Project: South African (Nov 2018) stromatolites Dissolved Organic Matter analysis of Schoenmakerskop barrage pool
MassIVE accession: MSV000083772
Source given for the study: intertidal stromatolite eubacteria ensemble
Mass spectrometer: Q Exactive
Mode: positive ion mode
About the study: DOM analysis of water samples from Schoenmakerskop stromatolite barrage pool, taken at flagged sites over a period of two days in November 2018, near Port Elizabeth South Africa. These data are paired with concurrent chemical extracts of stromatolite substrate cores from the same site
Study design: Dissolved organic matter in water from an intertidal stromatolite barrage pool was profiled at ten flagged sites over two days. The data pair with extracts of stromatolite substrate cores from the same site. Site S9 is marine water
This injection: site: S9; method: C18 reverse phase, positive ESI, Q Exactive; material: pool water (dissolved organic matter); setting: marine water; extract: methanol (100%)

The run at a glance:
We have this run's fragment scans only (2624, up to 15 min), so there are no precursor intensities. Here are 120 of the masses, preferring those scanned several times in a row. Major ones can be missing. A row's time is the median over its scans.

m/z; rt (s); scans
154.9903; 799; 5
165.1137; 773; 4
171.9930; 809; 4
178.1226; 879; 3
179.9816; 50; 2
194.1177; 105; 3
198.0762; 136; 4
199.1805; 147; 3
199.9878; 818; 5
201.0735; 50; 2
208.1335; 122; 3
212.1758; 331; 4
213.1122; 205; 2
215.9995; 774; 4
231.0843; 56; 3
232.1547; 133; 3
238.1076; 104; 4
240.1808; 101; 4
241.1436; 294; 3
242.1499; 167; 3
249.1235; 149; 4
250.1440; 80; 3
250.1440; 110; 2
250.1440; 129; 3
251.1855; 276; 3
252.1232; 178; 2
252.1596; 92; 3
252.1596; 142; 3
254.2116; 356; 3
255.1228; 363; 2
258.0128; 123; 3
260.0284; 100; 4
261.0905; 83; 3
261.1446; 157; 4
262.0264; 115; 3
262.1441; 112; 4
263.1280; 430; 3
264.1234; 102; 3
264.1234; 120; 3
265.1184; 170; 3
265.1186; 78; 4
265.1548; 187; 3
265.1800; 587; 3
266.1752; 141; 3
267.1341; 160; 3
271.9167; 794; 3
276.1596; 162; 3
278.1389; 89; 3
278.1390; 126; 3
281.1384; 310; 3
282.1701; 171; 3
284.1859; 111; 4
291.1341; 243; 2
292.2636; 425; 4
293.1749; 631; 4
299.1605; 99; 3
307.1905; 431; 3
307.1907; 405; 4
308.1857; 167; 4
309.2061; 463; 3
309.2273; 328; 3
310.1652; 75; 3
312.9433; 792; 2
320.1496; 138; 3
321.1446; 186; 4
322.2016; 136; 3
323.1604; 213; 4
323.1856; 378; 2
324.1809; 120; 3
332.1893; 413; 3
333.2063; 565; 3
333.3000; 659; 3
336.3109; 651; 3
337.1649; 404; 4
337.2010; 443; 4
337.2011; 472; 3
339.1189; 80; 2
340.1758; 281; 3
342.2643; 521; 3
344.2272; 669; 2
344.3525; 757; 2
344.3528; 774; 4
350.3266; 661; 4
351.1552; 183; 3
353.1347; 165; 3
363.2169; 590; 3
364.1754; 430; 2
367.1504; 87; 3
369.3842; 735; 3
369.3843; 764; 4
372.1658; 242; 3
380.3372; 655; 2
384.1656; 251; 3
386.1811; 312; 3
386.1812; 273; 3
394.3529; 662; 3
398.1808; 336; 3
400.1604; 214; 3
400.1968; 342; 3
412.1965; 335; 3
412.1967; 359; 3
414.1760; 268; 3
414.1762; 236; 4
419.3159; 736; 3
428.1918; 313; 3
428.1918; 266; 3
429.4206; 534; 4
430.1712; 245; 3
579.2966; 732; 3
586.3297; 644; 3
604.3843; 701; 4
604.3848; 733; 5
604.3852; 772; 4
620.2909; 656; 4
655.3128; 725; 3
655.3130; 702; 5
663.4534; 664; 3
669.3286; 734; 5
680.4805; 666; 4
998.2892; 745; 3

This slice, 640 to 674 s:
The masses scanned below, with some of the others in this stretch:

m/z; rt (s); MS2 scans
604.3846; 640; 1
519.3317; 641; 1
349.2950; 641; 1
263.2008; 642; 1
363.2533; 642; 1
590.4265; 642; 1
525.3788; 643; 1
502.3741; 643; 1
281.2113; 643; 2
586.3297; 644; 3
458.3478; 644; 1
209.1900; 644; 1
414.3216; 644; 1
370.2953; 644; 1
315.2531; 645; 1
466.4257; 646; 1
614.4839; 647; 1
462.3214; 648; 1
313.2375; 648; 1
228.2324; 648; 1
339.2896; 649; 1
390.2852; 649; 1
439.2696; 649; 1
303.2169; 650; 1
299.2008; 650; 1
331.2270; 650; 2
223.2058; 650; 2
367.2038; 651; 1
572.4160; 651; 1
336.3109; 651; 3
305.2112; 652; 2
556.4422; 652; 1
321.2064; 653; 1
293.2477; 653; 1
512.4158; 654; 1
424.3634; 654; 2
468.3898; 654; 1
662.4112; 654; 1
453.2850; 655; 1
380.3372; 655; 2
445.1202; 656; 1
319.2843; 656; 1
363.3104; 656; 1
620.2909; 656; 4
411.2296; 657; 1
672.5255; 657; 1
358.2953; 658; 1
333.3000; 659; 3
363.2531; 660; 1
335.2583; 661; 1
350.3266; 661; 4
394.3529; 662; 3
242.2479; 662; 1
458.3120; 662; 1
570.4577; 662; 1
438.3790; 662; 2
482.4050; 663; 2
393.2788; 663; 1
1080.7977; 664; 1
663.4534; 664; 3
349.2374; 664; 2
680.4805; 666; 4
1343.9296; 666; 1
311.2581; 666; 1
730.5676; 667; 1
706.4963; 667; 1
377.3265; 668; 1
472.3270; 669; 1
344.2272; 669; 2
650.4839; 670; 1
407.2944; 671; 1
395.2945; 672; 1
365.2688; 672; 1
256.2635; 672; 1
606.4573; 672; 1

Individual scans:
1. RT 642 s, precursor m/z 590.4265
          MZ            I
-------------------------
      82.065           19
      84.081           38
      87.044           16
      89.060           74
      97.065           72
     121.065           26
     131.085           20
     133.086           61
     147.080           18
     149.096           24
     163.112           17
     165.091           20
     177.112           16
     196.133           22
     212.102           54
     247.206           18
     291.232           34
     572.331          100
The ion is C31H60NO9+. Estimated probability 0.99.
Peak assignments: m/z 291.232 C19H31O2+; m/z 247.206 C17H27O+; m/z 196.133 C11H18NO2+; m/z 165.091 C10H13O2+; m/z 163.112 C11H15O+; m/z 149.096 C10H13O+; m/z 147.080 C10H11O+; m/z 131.085 C10H11+; m/z 121.065 C8H9O+; m/z 97.065 C6H9O+; m/z 87.044 C4H7O2+

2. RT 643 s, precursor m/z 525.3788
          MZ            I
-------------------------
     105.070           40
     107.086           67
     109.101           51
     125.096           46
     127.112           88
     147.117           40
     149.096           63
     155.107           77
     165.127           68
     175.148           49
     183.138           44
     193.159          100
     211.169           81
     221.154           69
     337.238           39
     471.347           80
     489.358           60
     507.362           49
Ion C30H53O7+, likely [M+H]+ of C30H52O7; structure open. Estimated probability 0.85. Likely class: Prenol lipids.
Peak assignments: m/z 489.358 C30H49O5+; m/z 471.347 C30H47O4+; m/z 337.238 C20H33O4+; m/z 221.154 C14H21O2+; m/z 211.169 C13H23O2+; m/z 193.159 C13H21O+; m/z 183.138 C11H19O2+; m/z 175.148 C13H19+; m/z 165.127 C11H17O+; m/z 155.107 C9H15O2+; m/z 149.096 C10H13O+; m/z 147.117 C11H15+; m/z 127.112 C8H15O+; m/z 125.096 C8H13O+; m/z 109.101 C8H13+; m/z 107.086 C8H11+; m/z 105.070 C8H9+

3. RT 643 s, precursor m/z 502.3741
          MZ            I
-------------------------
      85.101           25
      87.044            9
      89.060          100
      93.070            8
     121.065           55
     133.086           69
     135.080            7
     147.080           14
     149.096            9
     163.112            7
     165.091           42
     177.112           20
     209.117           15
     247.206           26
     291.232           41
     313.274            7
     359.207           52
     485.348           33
Ion C27H52NO7+, likely [M+NH4]+ of C27H48O7; structure open. Estimated probability 0.99. Likely class: Benzene and substituted derivatives.
Possible structures for C27H48O7 [M+NH4]+ (probability): CCCCCCC(C)(C)c1ccc(OCCOCCOCCOCCOCCOCCO)cc1 (21%); CCCCCCCCCc1ccc(OCCOCCOCCOCCOCCOCCO)cc1 (14%); something else (65%)
Peak assignments: m/z 485.348 C27H49O7+; m/z 359.207 C18H31O7+; m/z 313.274 C19H37O3+; m/z 247.206 C17H27O+; m/z 209.117 C12H17O3+; m/z 165.091 C10H13O2+; m/z 163.112 C11H15O+; m/z 149.096 C10H13O+; m/z 147.080 C10H11O+; m/z 135.080 C9H11O+; m/z 121.065 C8H9O+; m/z 93.070 C7H9+; m/z 87.044 C4H7O2+; m/z 85.101 C6H13+

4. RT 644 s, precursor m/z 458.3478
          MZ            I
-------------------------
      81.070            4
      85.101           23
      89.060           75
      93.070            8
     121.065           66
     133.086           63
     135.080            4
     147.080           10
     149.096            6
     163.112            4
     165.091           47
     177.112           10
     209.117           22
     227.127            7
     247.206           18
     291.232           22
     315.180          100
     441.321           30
Ion C25H48NO6+, likely [M+NH4]+ of C25H44O6; structure open. Estimated probability 1.00. Likely class: Benzene and substituted derivatives.
Possible structures for C25H44O6 [M+NH4]+ (probability): CCCCCCC(C)(C)c1ccc(OCCOCCOCCOCCOCCO)cc1 (28%); CCCCCCCCCc1ccc(OCCOCCOCCOCCOCCO)cc1 (14%); something else (58%)
Peak assignments: m/z 441.321 C25H45O6+; m/z 315.180 C16H27O6+; m/z 247.206 C17H27O+; m/z 227.127 C12H19O4+; m/z 209.117 C12H17O3+; m/z 165.091 C10H13O2+; m/z 163.112 C11H15O+; m/z 149.096 C10H13O+; m/z 147.080 C10H11O+; m/z 135.080 C9H11O+; m/z 121.065 C8H9O+; m/z 93.070 C7H9+; m/z 85.101 C6H13+; m/z 81.070 C6H9+

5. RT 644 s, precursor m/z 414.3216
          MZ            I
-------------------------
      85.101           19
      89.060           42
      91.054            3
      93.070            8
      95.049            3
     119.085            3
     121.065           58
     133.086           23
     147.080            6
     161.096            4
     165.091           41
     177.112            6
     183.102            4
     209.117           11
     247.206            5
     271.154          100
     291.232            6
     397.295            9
Ion C23H44NO5+, likely [M+NH4]+ of C23H40O5; structure open. Estimated probability 1.00.
Peak assignments: m/z 397.295 C23H41O5+; m/z 271.154 C14H23O5+; m/z 209.117 C12H17O3+; m/z 183.102 C10H15O3+; m/z 165.091 C10H13O2+; m/z 147.080 C10H11O+; m/z 121.065 C8H9O+; m/z 93.070 C7H9+; m/z 85.101 C6H13+

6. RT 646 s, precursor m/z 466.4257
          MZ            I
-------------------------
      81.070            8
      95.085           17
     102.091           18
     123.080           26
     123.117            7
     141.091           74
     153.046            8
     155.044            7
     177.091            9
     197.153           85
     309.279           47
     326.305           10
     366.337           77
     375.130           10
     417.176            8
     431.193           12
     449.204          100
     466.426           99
Ion C29H56NO3+, likely [M+H]+ of C29H55NO3; structure open. A better scan would help confirm this. Estimated probability 0.87.
Possible structures for C29H55NO3 [M+H]+ (probability): CCCCCCCCC=CCCCCCCCC(=O)OCCN1C(C)(C)CC(O)CC1(C)C (in silico) (14%); something else (86%)
Peak assignments: m/z 466.426 C29H56NO3+ precursor; m/z 366.337 C23H44NO2+; m/z 326.305 C20H40NO2+; m/z 309.279 C20H37O2+; m/z 197.153 C12H21O2+; m/z 177.091 C11H13O2+; m/z 141.091 C8H13O2+; m/z 123.117 C9H15+; m/z 123.080 C8H11O+; m/z 102.091 C5H12NO+; m/z 95.085 C7H11+; m/z 81.070 C6H9+

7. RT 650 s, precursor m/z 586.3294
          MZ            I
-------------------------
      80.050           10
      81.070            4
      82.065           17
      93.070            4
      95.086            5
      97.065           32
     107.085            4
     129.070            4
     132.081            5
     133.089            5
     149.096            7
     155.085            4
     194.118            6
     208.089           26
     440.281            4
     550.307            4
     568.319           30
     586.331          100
Neutral losses: H2O to 568.319, 2 H2O to 550.307. Tentative formulas, best first: C33H49NO6P+, score 0.85. Under C33H49NO6P+: fragments: 568.319 C33H47NO5P+, 550.307 C33H45NO4P+, 194.118 C11H16NO2+, 155.085 C12H11+, 149.096 C10H13O+, 132.081 C9H10N+, 129.070 C10H9+, 107.085 C8H11+, 97.065 C6H9O+, 95.086 C7H11+, 93.070 C7H9+, 82.065 C5H8N+, 81.070 C6H9+, 80.050 C5H6N+.

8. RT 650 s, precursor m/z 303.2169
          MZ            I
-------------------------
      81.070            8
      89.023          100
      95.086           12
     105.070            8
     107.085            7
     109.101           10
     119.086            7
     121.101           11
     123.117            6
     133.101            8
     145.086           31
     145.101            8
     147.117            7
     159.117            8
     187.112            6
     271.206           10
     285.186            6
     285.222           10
Tentative composition C16H31O5+. Estimated probability 0.57.
Peak assignments: m/z 187.112 C13H15O+; m/z 159.117 C12H15+; m/z 147.117 C11H15+; m/z 145.101 C11H13+; m/z 145.086 C7H13O3+; m/z 133.101 C10H13+; m/z 123.117 C9H15+; m/z 121.101 C9H13+; m/z 119.086 C9H11+; m/z 109.101 C8H13+; m/z 107.085 C8H11+; m/z 105.070 C8H9+; m/z 95.086 C7H11+; m/z 89.023 C3H5O3+; m/z 81.070 C6H9+

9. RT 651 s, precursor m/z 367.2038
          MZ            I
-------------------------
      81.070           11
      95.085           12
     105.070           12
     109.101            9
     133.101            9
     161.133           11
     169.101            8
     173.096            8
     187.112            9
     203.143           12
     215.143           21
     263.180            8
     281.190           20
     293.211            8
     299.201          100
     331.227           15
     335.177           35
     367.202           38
Neutral losses: CH4O to 335.177, HCl to 331.227. Small ions: 169.101 C13H13+, 161.133 C12H17+, 133.101 C10H13+, 109.101 C8H13+, 105.070 C8H9+, 95.085 C7H11+, 81.070 C6H9+. Tentative formulas, best first: C20H32O4P+, score 0.18.

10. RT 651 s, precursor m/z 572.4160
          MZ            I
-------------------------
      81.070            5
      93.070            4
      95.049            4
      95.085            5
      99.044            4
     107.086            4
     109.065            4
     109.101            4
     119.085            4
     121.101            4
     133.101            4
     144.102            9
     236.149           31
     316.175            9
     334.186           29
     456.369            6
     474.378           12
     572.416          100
Tentative composition C31H58NO8+.
Peak assignments: m/z 572.416 C31H58NO8+ precursor; m/z 474.378 C26H52NO6+; m/z 456.369 C26H50NO5+; m/z 334.186 C15H28NO7+; m/z 316.175 C15H26NO6+; m/z 236.149 C10H22NO5+; m/z 144.102 C7H14NO2+; m/z 133.101 C10H13+; m/z 121.101 C9H13+; m/z 119.085 C9H11+; m/z 109.101 C8H13+; m/z 109.065 C7H9O+; m/z 107.086 C8H11+; m/z 99.044 C5H7O2+; m/z 95.085 C7H11+; m/z 95.049 C6H7O+; m/z 93.070 C7H9+; m/z 81.070 C6H9+

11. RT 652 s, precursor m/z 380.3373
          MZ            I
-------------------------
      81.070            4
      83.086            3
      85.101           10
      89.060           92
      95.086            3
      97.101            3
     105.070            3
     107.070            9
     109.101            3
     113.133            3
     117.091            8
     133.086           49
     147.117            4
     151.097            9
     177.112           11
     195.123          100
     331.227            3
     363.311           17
[M+NH4]+ of C20H42O5; probably 3,6,9,12-Tetraoxatetracosan-1-ol, CCCCCCCCCCCCOCCOCCOCCOCCO or a near isomer. Estimated probability 0.81. Likely class: Organooxygen compounds.
Peak assignments: m/z 363.311 C20H43O5+; m/z 195.123 C8H19O5+; m/z 151.097 C6H15O4+; m/z 117.091 C6H13O2+; m/z 107.070 C4H11O3+; m/z 85.101 C6H13+

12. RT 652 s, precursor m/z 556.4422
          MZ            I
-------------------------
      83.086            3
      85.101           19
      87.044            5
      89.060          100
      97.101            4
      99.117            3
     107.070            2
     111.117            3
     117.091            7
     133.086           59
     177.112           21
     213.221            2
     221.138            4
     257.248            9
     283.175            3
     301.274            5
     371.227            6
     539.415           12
[M+NH4]+ of C28H58O9; a weak lead is Octaethylene glycol monododecyl ether, CCCCCCCCCCCCOCCOCCOCCOCCOCCOCCOCCOCCO or something close to it. Estimated probability 0.53. Likely class: Organooxygen compounds.
Possible structures for C28H58O9 [M+NH4]+ (probability): Octaethylene glycol monododecyl ether, CCCCCCCCCCCCOCCOCCOCCOCCOCCOCCOCCOCCO (41%); something else (59%)
Peak assignments: m/z 539.415 C28H59O9+; m/z 371.227 C16H35O9+; m/z 301.274 C18H37O3+; m/z 257.248 C16H33O2+; m/z 177.112 C8H17O4+; m/z 133.086 C6H13O3+; m/z 117.091 C6H13O2+; m/z 97.101 C7H13+; m/z 89.060 C4H9O2+; m/z 87.044 C4H7O2+; m/z 85.101 C6H13+

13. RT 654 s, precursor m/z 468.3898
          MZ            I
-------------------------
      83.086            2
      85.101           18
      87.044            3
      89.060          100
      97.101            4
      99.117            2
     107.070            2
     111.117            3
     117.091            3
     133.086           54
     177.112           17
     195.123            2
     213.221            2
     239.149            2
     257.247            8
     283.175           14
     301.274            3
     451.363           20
Ion C24H54NO7+, likely [M+NH4]+ of C24H50O7; structure open. Estimated probability 0.82. Likely class: Organooxygen compounds.
Possible structures for C24H50O7 [M+NH4]+ (probability): Hexaethylene glycol monododecyl ether, CCCCCCCCCCCCOCCOCCOCCOCCOCCOCCO (23%); CCCCCCCCCCC(C)OCCOCCOCCOCCOCCOCCO (in silico) (5%); something else (72%)
Peak assignments: m/z 451.363 C24H51O7+; m/z 283.175 C12H27O7+; m/z 257.247 C16H33O2+; m/z 85.101 C6H13+

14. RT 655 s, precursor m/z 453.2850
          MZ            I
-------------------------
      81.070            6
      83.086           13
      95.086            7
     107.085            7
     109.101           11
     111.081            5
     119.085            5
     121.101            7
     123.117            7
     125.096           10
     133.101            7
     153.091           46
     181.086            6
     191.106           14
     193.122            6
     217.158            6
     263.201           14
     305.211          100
Tentative composition C25H41O7+. Estimated probability 0.51.
Peak assignments: m/z 305.211 C19H29O3+; m/z 263.201 C17H27O2+; m/z 217.158 C15H21O+; m/z 193.122 C12H17O2+; m/z 191.106 C12H15O2+; m/z 181.086 C10H13O3+; m/z 153.091 C9H13O2+; m/z 133.101 C10H13+; m/z 125.096 C8H13O+; m/z 123.117 C9H15+; m/z 121.101 C9H13+; m/z 119.085 C9H11+; m/z 111.081 C7H11O+; m/z 109.101 C8H13+; m/z 107.085 C8H11+; m/z 95.086 C7H11+; m/z 83.086 C6H11+; m/z 81.070 C6H9+

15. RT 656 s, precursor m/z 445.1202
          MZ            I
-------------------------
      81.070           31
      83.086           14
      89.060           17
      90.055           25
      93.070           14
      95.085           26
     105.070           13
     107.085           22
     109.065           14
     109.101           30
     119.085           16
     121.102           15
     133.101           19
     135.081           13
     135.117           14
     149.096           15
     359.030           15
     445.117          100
Tentative composition C23H20F3N2O2S+. Another ion of the same compound would help confirm this. Estimated probability 0.51.
Peak assignments: m/z 445.117 C23H20F3N2O2S+ precursor; m/z 149.096 C10H13O+; m/z 133.101 C10H13+; m/z 119.085 C9H11+; m/z 109.101 C8H13+; m/z 107.085 C8H11+; m/z 95.085 C7H11+; m/z 90.055 C3H8NO2+; m/z 83.086 C6H11+; m/z 81.070 C6H9+

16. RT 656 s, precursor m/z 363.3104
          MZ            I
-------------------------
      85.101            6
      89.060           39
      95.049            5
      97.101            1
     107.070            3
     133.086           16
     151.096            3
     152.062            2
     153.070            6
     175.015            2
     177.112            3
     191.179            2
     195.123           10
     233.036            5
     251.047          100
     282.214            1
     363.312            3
Elutes with scan 11, and together they fit one molecule, C20H42O5, as [M+NH4]+ there and [M+H]+ here. The ion is then C20H43O5+.

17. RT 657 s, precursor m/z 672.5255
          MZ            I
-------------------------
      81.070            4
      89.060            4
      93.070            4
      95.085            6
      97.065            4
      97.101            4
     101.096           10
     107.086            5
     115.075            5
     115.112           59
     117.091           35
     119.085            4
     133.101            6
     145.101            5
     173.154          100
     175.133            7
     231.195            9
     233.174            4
Ion C34H74NO11+, likely [M+NH4]+ of C34H70O11; structure open. Estimated probability 0.92. Likely class: Organooxygen compounds.
Possible structures for C34H70O11 [M+NH4]+ (probability): CCCCOC(C)COC(C)COC(C)COC(C)COC(C)COC(C)COC(C)COC(C)COC(C)COC(C)CO (15%); CCCCOCC(C)OCC(C)OCC(C)OCC(C)OCC(C)OCC(C)OCC(C)OCC(C)OCC(C)OCC(C)O (in silico) (12%); something else (73%)
Peak assignments: m/z 233.174 C12H25O4+; m/z 231.195 C13H27O3+; m/z 175.133 C9H19O3+; m/z 173.154 C10H21O2+; m/z 145.101 C11H13+; m/z 133.101 C10H13+; m/z 117.091 C6H13O2+; m/z 115.112 C7H15O+; m/z 115.075 C6H11O2+; m/z 107.086 C8H11+; m/z 101.096 C6H13O+; m/z 97.101 C7H13+; m/z 97.065 C6H9O+; m/z 95.085 C7H11+; m/z 93.070 C7H9+; m/z 89.060 C4H9O2+; m/z 81.070 C6H9+

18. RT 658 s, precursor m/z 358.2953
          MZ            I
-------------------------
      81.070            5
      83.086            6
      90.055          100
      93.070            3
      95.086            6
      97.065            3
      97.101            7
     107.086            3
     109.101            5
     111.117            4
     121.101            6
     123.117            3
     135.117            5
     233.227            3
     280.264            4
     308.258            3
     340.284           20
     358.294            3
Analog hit: 2-(3-hydroxyheptadecanamido)acetic acid | CCCCCCCCCCCCCCC(O)CC(=O)NCC(=O)O | [M+H]+ | delta +14.0157 | +CH2. Likely C20H39NO4, observed as [M+H]+. Probably one more CH2 (methylated form or homolog); the site is not known. The formula is firmer than the structure.
Peak assignments: m/z 358.294 C20H40NO4+ precursor; m/z 340.284 C20H38NO3+; m/z 308.258 C19H34NO2+; m/z 280.264 C18H34NO+; m/z 233.227 C17H29+; m/z 135.117 C10H15+; m/z 123.117 C9H15+; m/z 121.101 C9H13+; m/z 111.117 C8H15+; m/z 109.101 C8H13+; m/z 107.086 C8H11+; m/z 97.101 C7H13+; m/z 97.065 C6H9O+; m/z 95.086 C7H11+; m/z 93.070 C7H9+; m/z 90.055 C3H8NO2+; m/z 83.086 C6H11+; m/z 81.070 C6H9+

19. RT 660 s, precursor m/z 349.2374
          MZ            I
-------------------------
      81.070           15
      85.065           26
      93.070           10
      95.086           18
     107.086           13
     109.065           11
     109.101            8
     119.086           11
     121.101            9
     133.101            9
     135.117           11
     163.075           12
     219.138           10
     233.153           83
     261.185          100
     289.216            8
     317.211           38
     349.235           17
The ion is C21H33O4+. Estimated probability 1.00.
Peak assignments: m/z 349.235 C21H33O4+ precursor; m/z 317.211 C20H29O3+; m/z 289.216 C19H29O2+; m/z 261.185 C17H25O2+; m/z 233.153 C15H21O2+; m/z 219.138 C14H19O2+; m/z 163.075 C10H11O2+; m/z 135.117 C10H15+; m/z 133.101 C10H13+; m/z 121.101 C9H13+; m/z 119.086 C9H11+; m/z 109.101 C8H13+; m/z 109.065 C7H9O+; m/z 107.086 C8H11+; m/z 95.086 C7H11+; m/z 93.070 C7H9+; m/z 85.065 C5H9O+; m/z 81.070 C6H9+

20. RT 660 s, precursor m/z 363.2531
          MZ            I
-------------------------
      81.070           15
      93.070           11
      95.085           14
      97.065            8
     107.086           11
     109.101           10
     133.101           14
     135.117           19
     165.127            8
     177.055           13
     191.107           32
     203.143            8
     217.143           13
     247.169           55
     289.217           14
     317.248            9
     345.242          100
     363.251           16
Level 3: related to the [M+H]+ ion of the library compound, CC1=C(CCC(C)CC(=O)O)C2(C)CCCC(C)(C)C2C(=O)C1, with +C2H2O (+42.0106 Da). Formula C22H34O4, [M+H]+. The scaffold is a hypothesis.
Peak assignments: m/z 363.251 C22H35O4+ precursor; m/z 345.242 C22H33O3+; m/z 317.248 C21H33O2+; m/z 247.169 C16H23O2+; m/z 203.143 C14H19O+; m/z 191.107 C12H15O2+; m/z 165.127 C11H17O+; m/z 135.117 C10H15+; m/z 133.101 C10H13+; m/z 109.101 C8H13+; m/z 107.086 C8H11+; m/z 97.065 C6H9O+; m/z 95.085 C7H11+; m/z 93.070 C7H9+; m/z 81.070 C6H9+

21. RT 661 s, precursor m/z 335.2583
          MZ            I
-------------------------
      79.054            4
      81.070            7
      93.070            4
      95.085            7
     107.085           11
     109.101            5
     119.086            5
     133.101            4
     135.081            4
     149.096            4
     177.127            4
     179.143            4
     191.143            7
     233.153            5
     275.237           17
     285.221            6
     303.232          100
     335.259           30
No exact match. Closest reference: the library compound, CC1=C(CCC(C)CC(=O)O)C2(C)CCCC(C)(C)C2C(=O)C1 ([M+H]+ 321.2424), shifted by +14.0157 (+CH2). Formula C21H34O3, [M+H]+. The formula is firmer than the structure.
Peak assignments: m/z 335.259 C21H35O3+ precursor; m/z 303.232 C20H31O2+; m/z 285.221 C20H29O+; m/z 275.237 C19H31O+; m/z 191.143 C13H19O+; m/z 179.143 C12H19O+; m/z 177.127 C12H17O+; m/z 149.096 C10H13O+; m/z 135.081 C9H11O+; m/z 133.101 C10H13+; m/z 119.086 C9H11+; m/z 109.101 C8H13+; m/z 107.085 C8H11+; m/z 95.085 C7H11+; m/z 93.070 C7H9+; m/z 81.070 C6H9+; m/z 79.054 C6H7+

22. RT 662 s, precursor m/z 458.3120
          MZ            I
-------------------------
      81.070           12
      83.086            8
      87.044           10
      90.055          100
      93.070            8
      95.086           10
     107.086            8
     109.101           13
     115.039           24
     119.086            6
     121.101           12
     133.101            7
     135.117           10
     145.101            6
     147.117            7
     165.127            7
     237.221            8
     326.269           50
Ion C24H44NO7+, likely [M+H]+ of C24H43NO7; structure open. Estimated probability 0.87.
Peak assignments: m/z 326.269 C19H36NO3+; m/z 237.221 C16H29O+; m/z 165.127 C11H17O+; m/z 147.117 C11H15+; m/z 145.101 C11H13+; m/z 135.117 C10H15+; m/z 133.101 C10H13+; m/z 121.101 C9H13+; m/z 119.086 C9H11+; m/z 115.039 C5H7O3+; m/z 109.101 C8H13+; m/z 107.086 C8H11+; m/z 95.086 C7H11+; m/z 93.070 C7H9+; m/z 90.055 C3H8NO2+; m/z 87.044 C4H7O2+; m/z 83.086 C6H11+; m/z 81.070 C6H9+

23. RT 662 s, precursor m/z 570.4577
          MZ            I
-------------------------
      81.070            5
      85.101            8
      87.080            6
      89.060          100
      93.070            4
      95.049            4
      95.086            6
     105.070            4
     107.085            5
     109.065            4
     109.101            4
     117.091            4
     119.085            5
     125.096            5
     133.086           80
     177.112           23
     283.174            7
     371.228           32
Ion C29H64NO9+, likely [M+NH4]+ of C29H60O9; structure open. Estimated probability 0.93.
Peak assignments: m/z 371.228 C16H35O9+; m/z 283.174 C12H27O7+; m/z 177.112 C8H17O4+; m/z 133.086 C6H13O3+; m/z 125.096 C8H13O+; m/z 119.085 C9H11+; m/z 117.091 C6H13O2+; m/z 109.101 C8H13+; m/z 109.065 C7H9O+; m/z 107.085 C8H11+; m/z 105.070 C8H9+; m/z 95.086 C7H11+; m/z 95.049 C6H7O+; m/z 93.070 C7H9+; m/z 89.060 C4H9O2+; m/z 87.080 C5H11O+; m/z 85.101 C6H13+; m/z 81.070 C6H9+

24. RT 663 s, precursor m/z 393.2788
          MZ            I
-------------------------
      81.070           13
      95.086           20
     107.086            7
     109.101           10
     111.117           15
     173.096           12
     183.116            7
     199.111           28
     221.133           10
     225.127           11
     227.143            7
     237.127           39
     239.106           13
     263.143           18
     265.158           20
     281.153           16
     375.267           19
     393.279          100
The ion is C27H37O2+. Estimated probability 0.97.
Peak assignments: m/z 393.279 C27H37O2+ precursor; m/z 281.153 C19H21O2+; m/z 265.158 C19H21O+; m/z 263.143 C19H19O+; m/z 239.106 C16H15O2+; m/z 237.127 C17H17O+; m/z 227.143 C16H19O+; m/z 225.127 C16H17O+; m/z 221.133 C17H17+; m/z 199.111 C14H15O+; m/z 183.116 C14H15+; m/z 173.096 C12H13O+; m/z 111.117 C8H15+; m/z 109.101 C8H13+; m/z 107.086 C8H11+; m/z 95.086 C7H11+; m/z 81.070 C6H9+

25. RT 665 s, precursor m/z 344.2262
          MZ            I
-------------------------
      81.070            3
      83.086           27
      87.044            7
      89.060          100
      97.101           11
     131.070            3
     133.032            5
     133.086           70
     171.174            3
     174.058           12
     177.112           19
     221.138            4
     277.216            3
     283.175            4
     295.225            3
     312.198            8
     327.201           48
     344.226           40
[M+NH4]+ of C14H30O8: heptaethylene glycol, OCCOCCOCCOCCOCCOCCOCCO, or an isomer much like it. Estimated probability 0.95. Likely class: Organooxygen compounds.
Possible structures for C14H30O8 [M+NH4]+ (probability): heptaethylene glycol, OCCOCCOCCOCCOCCOCCOCCO (46%); something else (54%)
Peak assignments: m/z 344.226 C14H34NO8+ precursor; m/z 327.201 C14H31O8+; m/z 177.112 C8H17O4+; m/z 133.086 C6H13O3+; m/z 97.101 C7H13+; m/z 89.060 C4H9O2+; m/z 87.044 C4H7O2+; m/z 83.086 C6H11+

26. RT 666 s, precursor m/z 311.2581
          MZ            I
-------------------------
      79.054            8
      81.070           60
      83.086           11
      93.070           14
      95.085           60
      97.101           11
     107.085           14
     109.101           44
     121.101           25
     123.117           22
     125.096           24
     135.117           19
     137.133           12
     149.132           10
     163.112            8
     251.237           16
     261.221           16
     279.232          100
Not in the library, but it fragments like FA 18:2;O offset by +14.0157 = +CH2. Ion C19H35O3+, neutral C19H34O3. Most simply one more CH2 (methylated form or homolog), position undetermined. The link is tentative.
Peak assignments: m/z 279.232 C18H31O2+; m/z 261.221 C18H29O+; m/z 251.237 C17H31O+; m/z 163.112 C11H15O+; m/z 149.132 C11H17+; m/z 137.133 C10H17+; m/z 135.117 C10H15+; m/z 125.096 C8H13O+; m/z 123.117 C9H15+; m/z 121.101 C9H13+; m/z 109.101 C8H13+; m/z 107.085 C8H11+; m/z 97.101 C7H13+; m/z 95.085 C7H11+; m/z 93.070 C7H9+; m/z 83.086 C6H11+; m/z 81.070 C6H9+; m/z 79.054 C6H7+

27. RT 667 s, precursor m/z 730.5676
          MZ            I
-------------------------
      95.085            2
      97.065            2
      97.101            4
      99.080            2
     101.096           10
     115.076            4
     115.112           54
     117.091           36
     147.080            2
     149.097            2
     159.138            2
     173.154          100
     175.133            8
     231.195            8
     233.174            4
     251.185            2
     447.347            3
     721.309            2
Ion C37H80NO12+, likely [M+NH4]+ of C37H76O12; structure open. Estimated probability 0.91. Likely class: Organooxygen compounds.
Possible structures for C37H76O12 [M+NH4]+ (probability): CCCCOCC(C)OCC(C)OCC(C)OCC(C)OCC(C)OCC(C)OCC(C)OCC(C)OCC(C)OCC(C)OCC(C)O (38%); CCCCOC(C)COC(C)COC(C)COC(C)COC(C)COC(C)COC(C)COC(C)COC(C)COC(C)COC(C)CO (13%); CCCCOCCCOCCCOCCCOCCCOCCCOCCCOCCCOCCCOCCCOCCCOCCCO (3%); something else (46%)
Peak assignments: m/z 231.195 C13H27O3+; m/z 175.133 C9H19O3+; m/z 173.154 C10H21O2+; m/z 117.091 C6H13O2+; m/z 115.112 C7H15O+; m/z 101.096 C6H13O+; m/z 97.101 C7H13+

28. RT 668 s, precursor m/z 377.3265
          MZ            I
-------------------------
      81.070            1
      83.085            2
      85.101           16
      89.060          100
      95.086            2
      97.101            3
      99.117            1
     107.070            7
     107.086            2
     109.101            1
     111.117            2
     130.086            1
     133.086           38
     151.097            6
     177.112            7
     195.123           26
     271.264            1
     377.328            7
The ion is C21H45O5+. Estimated probability 1.00. Likely class: Organooxygen compounds.
Peak assignments: m/z 377.328 C21H45O5+ precursor; m/z 195.123 C8H19O5+; m/z 151.097 C6H15O4+; m/z 107.070 C4H11O3+; m/z 85.101 C6H13+

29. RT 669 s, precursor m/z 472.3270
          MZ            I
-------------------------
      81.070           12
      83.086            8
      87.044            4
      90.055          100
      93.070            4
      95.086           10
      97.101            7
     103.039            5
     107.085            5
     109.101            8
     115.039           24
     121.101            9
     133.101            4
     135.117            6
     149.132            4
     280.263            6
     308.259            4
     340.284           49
The ion is C25H46NO7+. Estimated probability 1.00. Likely class: Carboxylic acids and derivatives.
Peak assignments: m/z 340.284 C20H38NO3+; m/z 308.259 C19H34NO2+; m/z 280.263 C18H34NO+; m/z 149.132 C11H17+; m/z 135.117 C10H15+; m/z 133.101 C10H13+; m/z 121.101 C9H13+; m/z 115.039 C5H7O3+; m/z 109.101 C8H13+; m/z 107.085 C8H11+; m/z 103.039 C4H7O3+; m/z 97.101 C7H13+; m/z 95.086 C7H11+; m/z 93.070 C7H9+; m/z 90.055 C3H8NO2+; m/z 87.044 C4H7O2+; m/z 83.086 C6H11+; m/z 81.070 C6H9+

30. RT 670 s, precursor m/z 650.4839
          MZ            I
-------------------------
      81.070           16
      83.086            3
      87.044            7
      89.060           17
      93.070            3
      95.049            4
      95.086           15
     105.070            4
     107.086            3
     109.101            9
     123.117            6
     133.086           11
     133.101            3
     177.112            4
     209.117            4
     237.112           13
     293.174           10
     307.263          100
Ion C34H68NO10+, likely [M+NH4]+ of C34H64O10; structure open. Estimated probability 0.91. Likely class: Fatty Acyls.
Possible structures for C34H64O10 [M+NH4]+ (probability): CCCCCC=CCC=CCCCCCCCC(=O)OCCOCCOCCOCCOCCOCCOCCOCCO (in silico) (19%); something else (81%)
Peak assignments: m/z 307.263 C20H35O2+; m/z 293.174 C17H25O4+; m/z 237.112 C13H17O4+; m/z 123.117 C9H15+; m/z 109.101 C8H13+; m/z 105.070 C8H9+; m/z 95.086 C7H11+; m/z 95.049 C6H7O+; m/z 87.044 C4H7O2+; m/z 81.070 C6H9+

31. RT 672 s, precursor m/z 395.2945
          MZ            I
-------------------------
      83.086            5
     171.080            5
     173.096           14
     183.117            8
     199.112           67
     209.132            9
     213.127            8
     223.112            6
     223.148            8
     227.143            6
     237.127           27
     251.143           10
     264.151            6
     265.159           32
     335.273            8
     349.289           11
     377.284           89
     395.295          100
The ion is C27H39O2+. Estimated probability 1.00. Likely class: Steroids and steroid derivatives.
Possible structures for C27H42O4 [M+H-2H2O]+ (probability): 3beta,5alpha,9alpha-trihydroxycholesta-7,14-dien-6-one, CC(C)CCCC(C)C1CC=C2C3=CC(=O)C4(O)CC(O)CCC4(C)C3(O)CCC21C (12%); CC(C)CCCC(C)C1CCC2(O)C3=CC(=O)C4(O)CC(O)CCC4(C)C3=CCC12C (in silico) (5%); something else (83%)
Peak assignments: m/z 395.295 C27H39O2+ precursor; m/z 377.284 C27H37O+; m/z 349.289 C26H37+; m/z 335.273 C25H35+; m/z 265.159 C19H21O+; m/z 251.143 C18H19O+; m/z 237.127 C17H17O+; m/z 227.143 C16H19O+; m/z 223.148 C17H19+; m/z 223.112 C16H15O+; m/z 213.127 C15H17O+; m/z 209.132 C16H17+; m/z 199.112 C14H15O+; m/z 183.117 C14H15+; m/z 173.096 C12H13O+; m/z 171.080 C12H11O+; m/z 83.086 C6H11+

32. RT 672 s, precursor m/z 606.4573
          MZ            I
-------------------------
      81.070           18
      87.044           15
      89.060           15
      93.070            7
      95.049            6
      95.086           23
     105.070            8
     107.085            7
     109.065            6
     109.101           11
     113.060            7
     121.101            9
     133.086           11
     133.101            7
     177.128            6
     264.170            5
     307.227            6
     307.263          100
Ion C32H64NO9+, likely [M+NH4]+ of C32H60O9; structure open. Estimated probability 0.85. Likely class: Fatty Acyls.
Possible structures for C32H60O9 [M+NH4]+ (probability): CCCCCC=CCC=CCCCCCCCC(=O)OCCOCCOCCOCCOCCOCCOCCO (in silico) (18%); something else (82%)
Peak assignments: m/z 307.263 C20H35O2+; m/z 307.227 C19H31O3+; m/z 177.128 C12H17O+; m/z 133.101 C10H13+; m/z 121.101 C9H13+; m/z 113.060 C6H9O2+; m/z 109.101 C8H13+; m/z 109.065 C7H9O+; m/z 107.085 C8H11+; m/z 105.070 C8H9+; m/z 95.086 C7H11+; m/z 95.049 C6H7O+; m/z 93.070 C7H9+; m/z 87.044 C4H7O2+; m/z 81.070 C6H9+

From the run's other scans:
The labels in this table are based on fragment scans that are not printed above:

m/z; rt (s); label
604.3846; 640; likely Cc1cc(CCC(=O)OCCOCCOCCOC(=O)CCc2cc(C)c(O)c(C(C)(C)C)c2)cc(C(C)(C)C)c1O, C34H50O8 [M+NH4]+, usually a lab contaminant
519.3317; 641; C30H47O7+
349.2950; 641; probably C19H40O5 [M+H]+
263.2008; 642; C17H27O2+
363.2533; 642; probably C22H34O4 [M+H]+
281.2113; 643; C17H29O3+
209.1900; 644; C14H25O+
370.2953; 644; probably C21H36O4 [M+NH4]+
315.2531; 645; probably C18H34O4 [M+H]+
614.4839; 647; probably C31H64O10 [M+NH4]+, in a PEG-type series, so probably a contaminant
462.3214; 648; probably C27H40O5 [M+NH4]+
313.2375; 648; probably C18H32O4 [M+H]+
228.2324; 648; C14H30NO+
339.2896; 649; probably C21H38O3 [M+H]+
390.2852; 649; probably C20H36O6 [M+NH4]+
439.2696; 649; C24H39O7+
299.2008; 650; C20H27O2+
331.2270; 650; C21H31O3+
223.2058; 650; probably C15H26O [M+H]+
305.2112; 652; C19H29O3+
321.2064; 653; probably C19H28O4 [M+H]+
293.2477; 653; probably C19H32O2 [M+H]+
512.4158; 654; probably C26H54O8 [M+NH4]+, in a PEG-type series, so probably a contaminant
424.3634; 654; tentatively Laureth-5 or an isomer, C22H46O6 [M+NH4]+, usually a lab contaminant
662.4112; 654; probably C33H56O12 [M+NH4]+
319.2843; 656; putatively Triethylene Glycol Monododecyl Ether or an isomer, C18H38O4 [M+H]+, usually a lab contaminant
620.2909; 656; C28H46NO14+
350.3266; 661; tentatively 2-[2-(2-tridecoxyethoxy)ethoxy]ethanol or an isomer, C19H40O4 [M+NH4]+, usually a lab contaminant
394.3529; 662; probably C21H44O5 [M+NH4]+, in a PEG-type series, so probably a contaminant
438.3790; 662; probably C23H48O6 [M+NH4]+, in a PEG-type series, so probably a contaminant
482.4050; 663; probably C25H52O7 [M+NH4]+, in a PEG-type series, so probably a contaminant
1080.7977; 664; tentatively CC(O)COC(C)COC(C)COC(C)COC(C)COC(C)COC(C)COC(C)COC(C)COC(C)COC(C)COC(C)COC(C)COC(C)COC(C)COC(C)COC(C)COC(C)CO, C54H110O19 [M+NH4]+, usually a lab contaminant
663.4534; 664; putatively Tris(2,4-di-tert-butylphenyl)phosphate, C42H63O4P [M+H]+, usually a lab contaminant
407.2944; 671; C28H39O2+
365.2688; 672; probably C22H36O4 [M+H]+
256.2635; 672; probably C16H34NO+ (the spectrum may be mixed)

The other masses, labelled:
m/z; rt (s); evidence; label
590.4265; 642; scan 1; C31H60NO9+
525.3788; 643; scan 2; probably C30H52O7 [M+H]+
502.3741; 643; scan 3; probably C27H48O7 [M+NH4]+
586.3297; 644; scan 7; unknown
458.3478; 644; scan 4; probably C25H44O6 [M+NH4]+
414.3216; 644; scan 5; probably C23H40O5 [M+NH4]+
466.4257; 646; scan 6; probably C29H55NO3 [M+H]+
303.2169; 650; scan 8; tentatively C16H31O5+
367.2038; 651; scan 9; unknown
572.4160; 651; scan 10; tentatively C31H58NO8+
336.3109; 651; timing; probably [M+NH4]+ of the molecule that gives 319.2843 (putatively Triethylene Glycol Monododecyl Ether or an isomer), usually a lab contaminant
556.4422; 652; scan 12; tentatively Octaethylene glycol monododecyl ether or an isomer, C28H58O9 [M+NH4]+, usually a lab contaminant
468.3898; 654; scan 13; probably C24H50O7 [M+NH4]+, in a PEG-type series, so probably a contaminant
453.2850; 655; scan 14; tentatively C25H41O7+
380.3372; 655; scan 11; likely 3,6,9,12-Tetraoxatetracosan-1-ol or an isomer, C20H42O5 [M+NH4]+, usually a lab contaminant
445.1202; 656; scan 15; tentatively C23H20F3N2O2S+
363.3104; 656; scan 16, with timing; probably [M+H]+ of the molecule that gives 380.3372 (likely 3,6,9,12-Tetraoxatetracosan-1-ol or an isomer), usually a lab contaminant
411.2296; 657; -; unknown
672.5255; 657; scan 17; probably C34H70O11 [M+NH4]+, in a PEG-type series, so probably a contaminant
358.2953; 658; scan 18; probably C20H39NO4 [M+H]+
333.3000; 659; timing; probably [M+H]+ of the molecule that gives 350.3266 (tentatively 2-[2-(2-tridecoxyethoxy)ethoxy]ethanol or an isomer), usually a lab contaminant
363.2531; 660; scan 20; probably C22H34O4 [M+H]+
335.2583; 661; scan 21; probably C21H34O3 [M+H]+
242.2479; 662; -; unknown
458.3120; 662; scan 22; probably C24H43NO7 [M+H]+
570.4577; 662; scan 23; probably C29H60O9 [M+NH4]+, in a PEG-type series, so probably a contaminant
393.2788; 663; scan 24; C27H37O2+
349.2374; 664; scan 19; C21H33O4+
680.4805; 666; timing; probably [M+NH4]+ of the molecule that gives 663.4534 (putatively Tris(2,4-di-tert-butylphenyl)phosphate), usually a lab contaminant
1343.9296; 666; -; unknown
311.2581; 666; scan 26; C19H35O3+
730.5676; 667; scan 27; probably C37H76O12 [M+NH4]+
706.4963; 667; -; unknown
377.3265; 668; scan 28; C21H45O5+
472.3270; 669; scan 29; C25H46NO7+
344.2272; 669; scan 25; heptaethylene glycol or an isomer, C14H30O8 [M+NH4]+, usually a lab contaminant
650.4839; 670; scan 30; probably C34H64O10 [M+NH4]+
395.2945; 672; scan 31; C27H39O2+
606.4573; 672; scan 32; probably C32H60O9 [M+NH4]+

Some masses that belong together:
- At 655 s, 2 masses probably come from one molecule, likely 3,6,9,12-Tetraoxatetracosan-1-ol or an isomer (C20H42O5), usually a lab contaminant: 380.3372 [M+NH4]+ and 363.3104 [M+H]+.
- At 656 s, 2 masses probably come from one molecule, putatively Triethylene Glycol Monododecyl Ether or an isomer (C18H38O4), usually a lab contaminant: 319.2843 [M+H]+ and 336.3109 [M+NH4]+.
- At 661 s, 2 masses probably come from one molecule, tentatively 2-[2-(2-tridecoxyethoxy)ethoxy]ethanol or an isomer (C19H40O4), usually a lab contaminant: 350.3266 [M+NH4]+ and 333.3000 [M+H]+.
- At 664 s, 2 masses probably come from one molecule, putatively Tris(2,4-di-tert-butylphenyl)phosphate (C42H63O4P), usually a lab contaminant: 663.4534 [M+H]+ and 680.4805 [M+NH4]+.